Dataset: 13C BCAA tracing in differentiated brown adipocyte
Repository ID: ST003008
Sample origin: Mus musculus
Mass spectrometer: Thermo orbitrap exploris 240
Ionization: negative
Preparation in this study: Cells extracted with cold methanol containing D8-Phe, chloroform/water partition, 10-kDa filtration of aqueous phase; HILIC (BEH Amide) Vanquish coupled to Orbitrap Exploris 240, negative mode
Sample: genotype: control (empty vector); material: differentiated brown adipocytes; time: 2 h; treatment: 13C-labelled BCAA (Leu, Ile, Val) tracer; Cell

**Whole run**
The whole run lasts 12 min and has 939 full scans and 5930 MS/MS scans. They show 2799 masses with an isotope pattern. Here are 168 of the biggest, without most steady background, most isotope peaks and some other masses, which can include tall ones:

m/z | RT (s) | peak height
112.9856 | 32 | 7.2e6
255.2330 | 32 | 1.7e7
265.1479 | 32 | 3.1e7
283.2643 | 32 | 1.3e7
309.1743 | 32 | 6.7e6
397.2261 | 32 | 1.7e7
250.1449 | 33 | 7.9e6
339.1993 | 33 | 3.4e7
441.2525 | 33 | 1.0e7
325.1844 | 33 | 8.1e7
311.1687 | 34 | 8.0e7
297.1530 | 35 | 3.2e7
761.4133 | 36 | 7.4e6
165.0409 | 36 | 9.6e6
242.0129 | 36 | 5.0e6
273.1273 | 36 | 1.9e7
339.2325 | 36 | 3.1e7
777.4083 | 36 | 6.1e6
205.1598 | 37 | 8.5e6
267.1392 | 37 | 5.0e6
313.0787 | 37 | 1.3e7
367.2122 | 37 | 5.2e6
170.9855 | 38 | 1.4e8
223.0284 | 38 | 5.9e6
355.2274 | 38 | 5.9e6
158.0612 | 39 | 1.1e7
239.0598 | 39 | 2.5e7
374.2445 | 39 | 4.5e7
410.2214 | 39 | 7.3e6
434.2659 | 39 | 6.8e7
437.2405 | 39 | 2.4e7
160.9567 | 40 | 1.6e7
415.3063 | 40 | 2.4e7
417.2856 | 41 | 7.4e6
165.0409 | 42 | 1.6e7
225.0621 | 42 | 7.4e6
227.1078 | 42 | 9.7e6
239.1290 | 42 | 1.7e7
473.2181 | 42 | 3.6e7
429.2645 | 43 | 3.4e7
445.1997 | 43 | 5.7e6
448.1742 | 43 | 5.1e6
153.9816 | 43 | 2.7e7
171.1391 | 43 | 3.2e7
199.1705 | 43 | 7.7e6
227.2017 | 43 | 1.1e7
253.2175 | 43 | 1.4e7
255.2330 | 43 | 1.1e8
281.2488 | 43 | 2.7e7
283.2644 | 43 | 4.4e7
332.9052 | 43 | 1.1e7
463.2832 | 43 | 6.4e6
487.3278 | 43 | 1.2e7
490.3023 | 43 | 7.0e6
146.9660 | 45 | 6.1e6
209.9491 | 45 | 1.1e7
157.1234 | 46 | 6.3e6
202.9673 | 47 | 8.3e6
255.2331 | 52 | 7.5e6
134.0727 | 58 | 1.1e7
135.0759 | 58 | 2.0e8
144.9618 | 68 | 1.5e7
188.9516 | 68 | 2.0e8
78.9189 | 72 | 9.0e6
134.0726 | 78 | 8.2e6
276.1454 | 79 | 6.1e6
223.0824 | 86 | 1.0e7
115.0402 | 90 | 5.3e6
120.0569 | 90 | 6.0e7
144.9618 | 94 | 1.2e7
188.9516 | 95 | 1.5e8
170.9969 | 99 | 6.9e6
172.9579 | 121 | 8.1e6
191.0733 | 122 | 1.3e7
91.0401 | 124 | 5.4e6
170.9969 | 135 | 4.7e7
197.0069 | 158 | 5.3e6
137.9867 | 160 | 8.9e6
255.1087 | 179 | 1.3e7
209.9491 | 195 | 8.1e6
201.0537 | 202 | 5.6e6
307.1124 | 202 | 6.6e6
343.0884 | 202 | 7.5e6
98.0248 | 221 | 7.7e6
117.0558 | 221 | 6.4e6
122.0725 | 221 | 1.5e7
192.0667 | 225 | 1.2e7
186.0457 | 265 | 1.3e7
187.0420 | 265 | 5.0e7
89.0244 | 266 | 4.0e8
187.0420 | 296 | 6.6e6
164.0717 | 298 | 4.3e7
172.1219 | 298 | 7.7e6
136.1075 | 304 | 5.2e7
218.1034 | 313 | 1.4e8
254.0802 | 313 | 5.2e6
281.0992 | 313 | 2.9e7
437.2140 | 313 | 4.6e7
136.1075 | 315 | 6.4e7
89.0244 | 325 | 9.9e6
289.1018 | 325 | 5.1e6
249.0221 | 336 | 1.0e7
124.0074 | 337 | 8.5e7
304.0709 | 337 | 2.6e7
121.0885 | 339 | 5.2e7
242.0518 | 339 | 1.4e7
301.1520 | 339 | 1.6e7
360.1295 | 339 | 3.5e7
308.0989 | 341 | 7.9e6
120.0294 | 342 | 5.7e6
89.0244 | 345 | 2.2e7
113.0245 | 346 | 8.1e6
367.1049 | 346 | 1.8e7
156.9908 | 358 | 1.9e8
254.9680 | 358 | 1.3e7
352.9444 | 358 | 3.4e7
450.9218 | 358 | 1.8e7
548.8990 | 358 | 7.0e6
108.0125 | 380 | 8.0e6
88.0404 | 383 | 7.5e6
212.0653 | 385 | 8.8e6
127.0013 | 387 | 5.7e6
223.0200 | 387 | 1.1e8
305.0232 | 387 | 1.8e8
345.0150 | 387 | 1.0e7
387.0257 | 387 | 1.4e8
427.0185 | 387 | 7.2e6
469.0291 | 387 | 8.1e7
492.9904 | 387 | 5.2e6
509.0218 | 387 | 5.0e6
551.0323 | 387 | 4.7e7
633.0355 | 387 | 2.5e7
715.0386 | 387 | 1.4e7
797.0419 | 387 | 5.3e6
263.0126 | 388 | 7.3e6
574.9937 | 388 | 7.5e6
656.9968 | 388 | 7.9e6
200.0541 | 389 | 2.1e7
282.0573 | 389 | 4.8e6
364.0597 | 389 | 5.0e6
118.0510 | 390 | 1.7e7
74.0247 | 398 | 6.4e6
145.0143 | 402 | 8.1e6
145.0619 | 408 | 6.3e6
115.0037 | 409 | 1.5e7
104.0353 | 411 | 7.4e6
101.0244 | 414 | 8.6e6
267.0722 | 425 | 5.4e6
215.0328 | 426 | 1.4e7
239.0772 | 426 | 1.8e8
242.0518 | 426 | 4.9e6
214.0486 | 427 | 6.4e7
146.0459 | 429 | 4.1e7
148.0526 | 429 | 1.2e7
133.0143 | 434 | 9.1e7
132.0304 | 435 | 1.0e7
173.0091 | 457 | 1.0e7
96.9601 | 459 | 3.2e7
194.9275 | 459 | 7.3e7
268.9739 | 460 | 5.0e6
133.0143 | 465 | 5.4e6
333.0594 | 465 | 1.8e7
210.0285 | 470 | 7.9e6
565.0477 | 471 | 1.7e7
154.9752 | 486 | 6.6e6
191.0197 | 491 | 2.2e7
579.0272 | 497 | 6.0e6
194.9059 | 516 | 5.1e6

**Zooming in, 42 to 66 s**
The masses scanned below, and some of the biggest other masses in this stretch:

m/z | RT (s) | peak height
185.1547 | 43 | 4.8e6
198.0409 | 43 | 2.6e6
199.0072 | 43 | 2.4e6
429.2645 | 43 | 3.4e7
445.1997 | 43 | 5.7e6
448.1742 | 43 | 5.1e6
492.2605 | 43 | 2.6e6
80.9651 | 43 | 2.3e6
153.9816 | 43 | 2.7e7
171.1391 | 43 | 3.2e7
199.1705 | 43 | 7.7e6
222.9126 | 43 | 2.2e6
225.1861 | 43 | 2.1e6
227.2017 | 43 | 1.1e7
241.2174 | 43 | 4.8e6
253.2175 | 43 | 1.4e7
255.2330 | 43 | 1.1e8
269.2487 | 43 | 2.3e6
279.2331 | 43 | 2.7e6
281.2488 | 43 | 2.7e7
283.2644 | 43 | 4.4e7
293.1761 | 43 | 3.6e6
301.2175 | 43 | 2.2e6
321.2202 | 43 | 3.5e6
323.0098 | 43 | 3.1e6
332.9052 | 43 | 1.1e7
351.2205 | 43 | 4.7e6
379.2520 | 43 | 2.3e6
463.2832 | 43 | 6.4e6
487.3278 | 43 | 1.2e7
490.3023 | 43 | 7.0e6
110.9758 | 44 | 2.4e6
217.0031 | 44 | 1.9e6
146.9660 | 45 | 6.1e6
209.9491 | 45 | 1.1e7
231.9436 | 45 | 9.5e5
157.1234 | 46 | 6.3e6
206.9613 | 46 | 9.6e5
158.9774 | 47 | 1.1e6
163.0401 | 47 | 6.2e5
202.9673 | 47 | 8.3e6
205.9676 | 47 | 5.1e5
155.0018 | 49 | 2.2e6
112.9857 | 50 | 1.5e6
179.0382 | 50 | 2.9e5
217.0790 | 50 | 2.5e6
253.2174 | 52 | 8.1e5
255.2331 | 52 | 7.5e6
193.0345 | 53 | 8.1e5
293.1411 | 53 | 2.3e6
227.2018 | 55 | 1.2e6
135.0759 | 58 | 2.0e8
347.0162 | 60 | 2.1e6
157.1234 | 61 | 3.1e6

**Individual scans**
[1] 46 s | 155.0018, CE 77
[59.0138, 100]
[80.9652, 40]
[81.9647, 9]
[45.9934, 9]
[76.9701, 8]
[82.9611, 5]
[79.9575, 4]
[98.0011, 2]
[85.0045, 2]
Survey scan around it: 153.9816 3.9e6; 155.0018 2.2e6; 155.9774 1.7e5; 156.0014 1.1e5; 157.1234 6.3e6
Tentative composition C3H7O5S-. The call may need more than this one scan.

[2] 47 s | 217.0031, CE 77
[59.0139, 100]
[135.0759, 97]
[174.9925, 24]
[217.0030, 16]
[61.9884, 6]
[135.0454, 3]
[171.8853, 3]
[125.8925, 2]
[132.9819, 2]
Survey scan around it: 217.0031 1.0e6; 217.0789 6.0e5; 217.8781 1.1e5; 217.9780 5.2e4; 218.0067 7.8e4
Neutral losses: C2H2O to 174.9925. Low-mass fragments fit 59.0139 C2H3O2-.

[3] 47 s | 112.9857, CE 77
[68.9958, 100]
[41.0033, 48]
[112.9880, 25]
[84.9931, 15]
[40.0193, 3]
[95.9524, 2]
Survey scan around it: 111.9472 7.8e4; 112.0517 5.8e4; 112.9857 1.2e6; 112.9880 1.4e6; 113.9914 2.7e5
Neutral losses: CO2 to 68.9958. Low-mass fragments fit 41.0033 C2HO-.

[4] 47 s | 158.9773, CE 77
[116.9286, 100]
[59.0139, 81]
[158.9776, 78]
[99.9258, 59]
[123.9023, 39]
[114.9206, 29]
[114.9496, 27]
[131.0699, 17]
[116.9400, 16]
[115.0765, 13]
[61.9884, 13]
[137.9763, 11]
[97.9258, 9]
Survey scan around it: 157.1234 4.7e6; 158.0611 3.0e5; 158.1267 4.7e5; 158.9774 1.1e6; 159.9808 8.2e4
Ion formula C7H5Cl2-; adduct and structure open. May be an in-source fragment. Much of the strong signal is not assigned to this ion.

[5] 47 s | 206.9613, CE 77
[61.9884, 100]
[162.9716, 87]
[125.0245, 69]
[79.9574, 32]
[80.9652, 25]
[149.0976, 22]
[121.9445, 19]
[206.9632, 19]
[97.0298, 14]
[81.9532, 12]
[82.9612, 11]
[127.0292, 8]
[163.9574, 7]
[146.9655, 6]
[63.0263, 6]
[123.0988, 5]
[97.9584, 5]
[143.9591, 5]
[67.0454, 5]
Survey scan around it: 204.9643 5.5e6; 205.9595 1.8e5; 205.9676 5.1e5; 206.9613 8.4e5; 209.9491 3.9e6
Reads as inorganic or metal-containing ion. A better scan would help confirm this.

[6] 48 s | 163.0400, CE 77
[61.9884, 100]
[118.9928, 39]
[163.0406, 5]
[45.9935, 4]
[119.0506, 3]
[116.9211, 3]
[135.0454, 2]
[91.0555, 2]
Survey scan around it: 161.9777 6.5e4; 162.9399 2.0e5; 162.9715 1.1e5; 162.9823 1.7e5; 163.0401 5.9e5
Ion formula C9H7O3-; adduct and structure open. Much of the strong signal is not assigned to this ion.

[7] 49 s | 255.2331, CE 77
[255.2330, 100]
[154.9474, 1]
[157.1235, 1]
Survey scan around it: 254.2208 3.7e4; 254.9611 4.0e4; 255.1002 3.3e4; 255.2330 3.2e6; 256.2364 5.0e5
Ion formula C16H31O2-; adduct and structure open. A better scan would help confirm this.

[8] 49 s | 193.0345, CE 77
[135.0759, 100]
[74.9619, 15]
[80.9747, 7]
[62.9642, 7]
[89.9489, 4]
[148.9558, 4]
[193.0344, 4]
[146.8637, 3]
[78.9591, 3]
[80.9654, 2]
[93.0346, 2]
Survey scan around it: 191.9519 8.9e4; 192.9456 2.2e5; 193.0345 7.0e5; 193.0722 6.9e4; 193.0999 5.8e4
Reads as inorganic or metal-containing ion. A better scan would help confirm this.

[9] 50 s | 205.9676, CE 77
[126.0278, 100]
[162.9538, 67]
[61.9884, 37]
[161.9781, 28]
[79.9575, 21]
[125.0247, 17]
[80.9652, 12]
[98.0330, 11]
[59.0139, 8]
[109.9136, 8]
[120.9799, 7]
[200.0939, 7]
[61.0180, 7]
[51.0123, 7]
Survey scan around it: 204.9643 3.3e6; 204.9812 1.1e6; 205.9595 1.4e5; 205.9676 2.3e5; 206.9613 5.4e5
Neutral losses: CO2 to 161.9781.

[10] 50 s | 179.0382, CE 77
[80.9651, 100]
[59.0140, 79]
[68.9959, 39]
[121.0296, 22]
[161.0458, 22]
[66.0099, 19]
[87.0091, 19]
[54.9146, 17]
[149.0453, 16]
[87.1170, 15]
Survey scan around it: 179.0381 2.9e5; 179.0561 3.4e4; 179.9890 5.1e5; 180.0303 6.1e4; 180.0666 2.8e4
Low-mass fragments fit 87.0091 C3H3O3-, 59.0140 C2H3O2-.

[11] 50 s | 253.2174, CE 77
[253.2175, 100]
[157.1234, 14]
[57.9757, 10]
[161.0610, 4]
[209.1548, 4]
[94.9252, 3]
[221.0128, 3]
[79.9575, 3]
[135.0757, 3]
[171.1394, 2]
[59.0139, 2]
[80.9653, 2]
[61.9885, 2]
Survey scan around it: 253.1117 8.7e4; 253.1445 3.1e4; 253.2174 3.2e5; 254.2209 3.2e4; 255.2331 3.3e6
Fragments: 209.1548 C13H21O2-, 171.1394 C10H19O2-, 157.1234 C9H17O2-. Ion formula C16H29O2-; adduct and structure open.

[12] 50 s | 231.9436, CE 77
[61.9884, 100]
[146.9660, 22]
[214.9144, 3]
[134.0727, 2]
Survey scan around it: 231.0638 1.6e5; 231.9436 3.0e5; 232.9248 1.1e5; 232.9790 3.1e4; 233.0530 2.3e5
Likely salt cluster ion: N3O9Na2-.

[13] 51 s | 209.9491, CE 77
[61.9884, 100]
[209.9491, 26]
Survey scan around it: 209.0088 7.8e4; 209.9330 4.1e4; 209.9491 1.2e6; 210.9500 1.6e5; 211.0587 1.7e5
Reads as inorganic or metal-containing ion. A better scan would help confirm this.

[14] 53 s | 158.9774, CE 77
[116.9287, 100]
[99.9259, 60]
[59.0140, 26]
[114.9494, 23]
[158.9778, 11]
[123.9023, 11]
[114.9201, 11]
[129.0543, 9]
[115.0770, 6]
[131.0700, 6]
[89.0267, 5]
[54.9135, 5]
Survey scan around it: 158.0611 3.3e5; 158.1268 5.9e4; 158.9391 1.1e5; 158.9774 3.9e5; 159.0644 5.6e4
Ion formula C7H5Cl2-; adduct and structure open. May be an in-source fragment. Much of the strong signal is not assigned to this ion.

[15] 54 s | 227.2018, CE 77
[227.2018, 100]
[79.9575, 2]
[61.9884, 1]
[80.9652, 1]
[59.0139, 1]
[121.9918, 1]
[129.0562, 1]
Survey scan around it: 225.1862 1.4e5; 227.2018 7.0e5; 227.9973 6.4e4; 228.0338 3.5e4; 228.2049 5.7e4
Ion formula C14H27O2-; adduct and structure open.

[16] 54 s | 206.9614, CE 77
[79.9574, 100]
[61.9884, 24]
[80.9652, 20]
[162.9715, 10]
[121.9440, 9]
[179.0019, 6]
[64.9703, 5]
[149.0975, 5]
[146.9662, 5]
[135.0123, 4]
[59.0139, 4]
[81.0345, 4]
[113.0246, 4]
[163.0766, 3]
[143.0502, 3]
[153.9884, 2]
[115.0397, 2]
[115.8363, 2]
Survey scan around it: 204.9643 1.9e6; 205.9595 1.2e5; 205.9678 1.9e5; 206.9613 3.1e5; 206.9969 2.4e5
Reads as inorganic or metal-containing ion.

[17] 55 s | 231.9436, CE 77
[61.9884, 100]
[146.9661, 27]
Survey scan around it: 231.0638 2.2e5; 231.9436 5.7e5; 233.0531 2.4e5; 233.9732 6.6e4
Reads as inorganic or metal-containing ion.

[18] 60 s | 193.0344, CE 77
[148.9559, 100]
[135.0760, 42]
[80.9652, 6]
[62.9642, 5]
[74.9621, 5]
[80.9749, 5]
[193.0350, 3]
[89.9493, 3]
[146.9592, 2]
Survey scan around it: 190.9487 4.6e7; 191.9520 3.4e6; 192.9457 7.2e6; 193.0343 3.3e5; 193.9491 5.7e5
Reads as inorganic or metal-containing ion. The spectrum may be mixed.

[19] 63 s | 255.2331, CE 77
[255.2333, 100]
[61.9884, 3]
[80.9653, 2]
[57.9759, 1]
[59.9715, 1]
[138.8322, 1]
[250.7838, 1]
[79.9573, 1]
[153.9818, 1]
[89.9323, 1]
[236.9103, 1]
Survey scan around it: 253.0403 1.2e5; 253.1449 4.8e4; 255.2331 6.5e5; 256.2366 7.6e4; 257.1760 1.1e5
Ion formula C16H31O2-; adduct and structure open.

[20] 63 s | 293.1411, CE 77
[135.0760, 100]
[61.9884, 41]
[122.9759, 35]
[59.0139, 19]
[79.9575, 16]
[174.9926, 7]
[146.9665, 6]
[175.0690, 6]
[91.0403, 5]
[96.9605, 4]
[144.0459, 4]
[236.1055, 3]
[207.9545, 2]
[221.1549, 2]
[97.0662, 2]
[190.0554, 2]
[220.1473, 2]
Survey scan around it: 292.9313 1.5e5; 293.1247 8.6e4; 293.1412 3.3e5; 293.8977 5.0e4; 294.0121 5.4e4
Low-mass fragments fit 91.0403 C3H7O3-, 59.0139 C2H3O2-.

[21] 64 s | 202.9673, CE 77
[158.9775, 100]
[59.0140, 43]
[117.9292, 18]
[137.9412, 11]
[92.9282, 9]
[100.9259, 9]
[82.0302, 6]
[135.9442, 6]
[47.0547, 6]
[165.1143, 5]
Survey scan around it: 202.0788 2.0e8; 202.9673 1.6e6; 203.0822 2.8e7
Neutral losses: CO2 to 158.9775. Ion C8H5Cl2O2-, likely [M-H]- of C8H6Cl2O2; structure open. A better scan would help confirm this. The spectrum may be mixed.
Candidates for C8H6Cl2O2 [M-H]-, with the chance of each:
- 2-(3,4-dichlorophenyl)acetic acid, O=C(O)Cc1ccc(Cl)c(Cl)c1: 21%
- 2-chloro-6-(chloromethyl)benzoic acid, O=C(O)c1c(Cl)cccc1CCl: 7%
- 2-(2,6-dichlorophenyl)acetic acid, O=C(O)Cc1c(Cl)cccc1Cl: 4%
- other: 68%

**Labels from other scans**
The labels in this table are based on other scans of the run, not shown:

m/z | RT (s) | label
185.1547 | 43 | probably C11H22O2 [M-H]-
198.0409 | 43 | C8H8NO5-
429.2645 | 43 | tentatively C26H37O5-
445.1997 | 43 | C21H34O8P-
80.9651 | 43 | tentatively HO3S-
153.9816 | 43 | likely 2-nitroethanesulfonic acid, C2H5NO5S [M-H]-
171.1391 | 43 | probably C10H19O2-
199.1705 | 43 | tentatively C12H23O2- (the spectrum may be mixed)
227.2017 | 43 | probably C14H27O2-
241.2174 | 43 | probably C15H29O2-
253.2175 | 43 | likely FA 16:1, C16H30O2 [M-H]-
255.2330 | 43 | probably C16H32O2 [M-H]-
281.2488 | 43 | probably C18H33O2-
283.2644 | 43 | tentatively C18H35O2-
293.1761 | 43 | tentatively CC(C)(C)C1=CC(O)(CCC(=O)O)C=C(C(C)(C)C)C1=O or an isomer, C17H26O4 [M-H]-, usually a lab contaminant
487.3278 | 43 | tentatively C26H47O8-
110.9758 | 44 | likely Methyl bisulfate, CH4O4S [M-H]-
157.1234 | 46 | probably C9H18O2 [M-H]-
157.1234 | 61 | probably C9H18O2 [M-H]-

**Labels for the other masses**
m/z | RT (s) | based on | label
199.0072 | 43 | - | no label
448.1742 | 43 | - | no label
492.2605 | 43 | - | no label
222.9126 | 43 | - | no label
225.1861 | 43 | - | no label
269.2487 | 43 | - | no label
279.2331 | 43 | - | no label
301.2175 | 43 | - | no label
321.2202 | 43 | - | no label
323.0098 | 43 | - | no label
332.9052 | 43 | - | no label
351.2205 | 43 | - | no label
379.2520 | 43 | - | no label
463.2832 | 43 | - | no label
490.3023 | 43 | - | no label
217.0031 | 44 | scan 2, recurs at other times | no label (perhaps background, or a peak's tail)
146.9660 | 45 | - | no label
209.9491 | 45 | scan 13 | probably an inorganic or metal-containing ion
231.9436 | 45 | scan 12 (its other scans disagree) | probably a salt cluster ion
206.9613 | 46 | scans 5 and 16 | probably an inorganic or metal-containing ion
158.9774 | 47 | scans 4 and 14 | probably C7H5Cl2- (the spectrum may be mixed)
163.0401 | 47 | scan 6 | probably C9H7O3- (the spectrum may be mixed)
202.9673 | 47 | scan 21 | probably C8H6Cl2O2 [M-H]- (the spectrum may be mixed)
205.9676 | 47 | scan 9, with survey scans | probably an isotope peak of 202.9673
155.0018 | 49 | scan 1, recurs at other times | tentatively C3H7O5S- (perhaps background, or a peak's tail)
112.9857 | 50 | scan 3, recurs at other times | no label (perhaps background, or a peak's tail)
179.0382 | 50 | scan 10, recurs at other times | no label (perhaps background, or a peak's tail)
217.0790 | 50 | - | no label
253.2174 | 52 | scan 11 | probably C16H29O2-
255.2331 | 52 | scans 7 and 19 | probably C16H31O2-
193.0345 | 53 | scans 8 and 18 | probably an inorganic or metal-containing ion
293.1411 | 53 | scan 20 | no label
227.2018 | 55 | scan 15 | probably C14H27O2-
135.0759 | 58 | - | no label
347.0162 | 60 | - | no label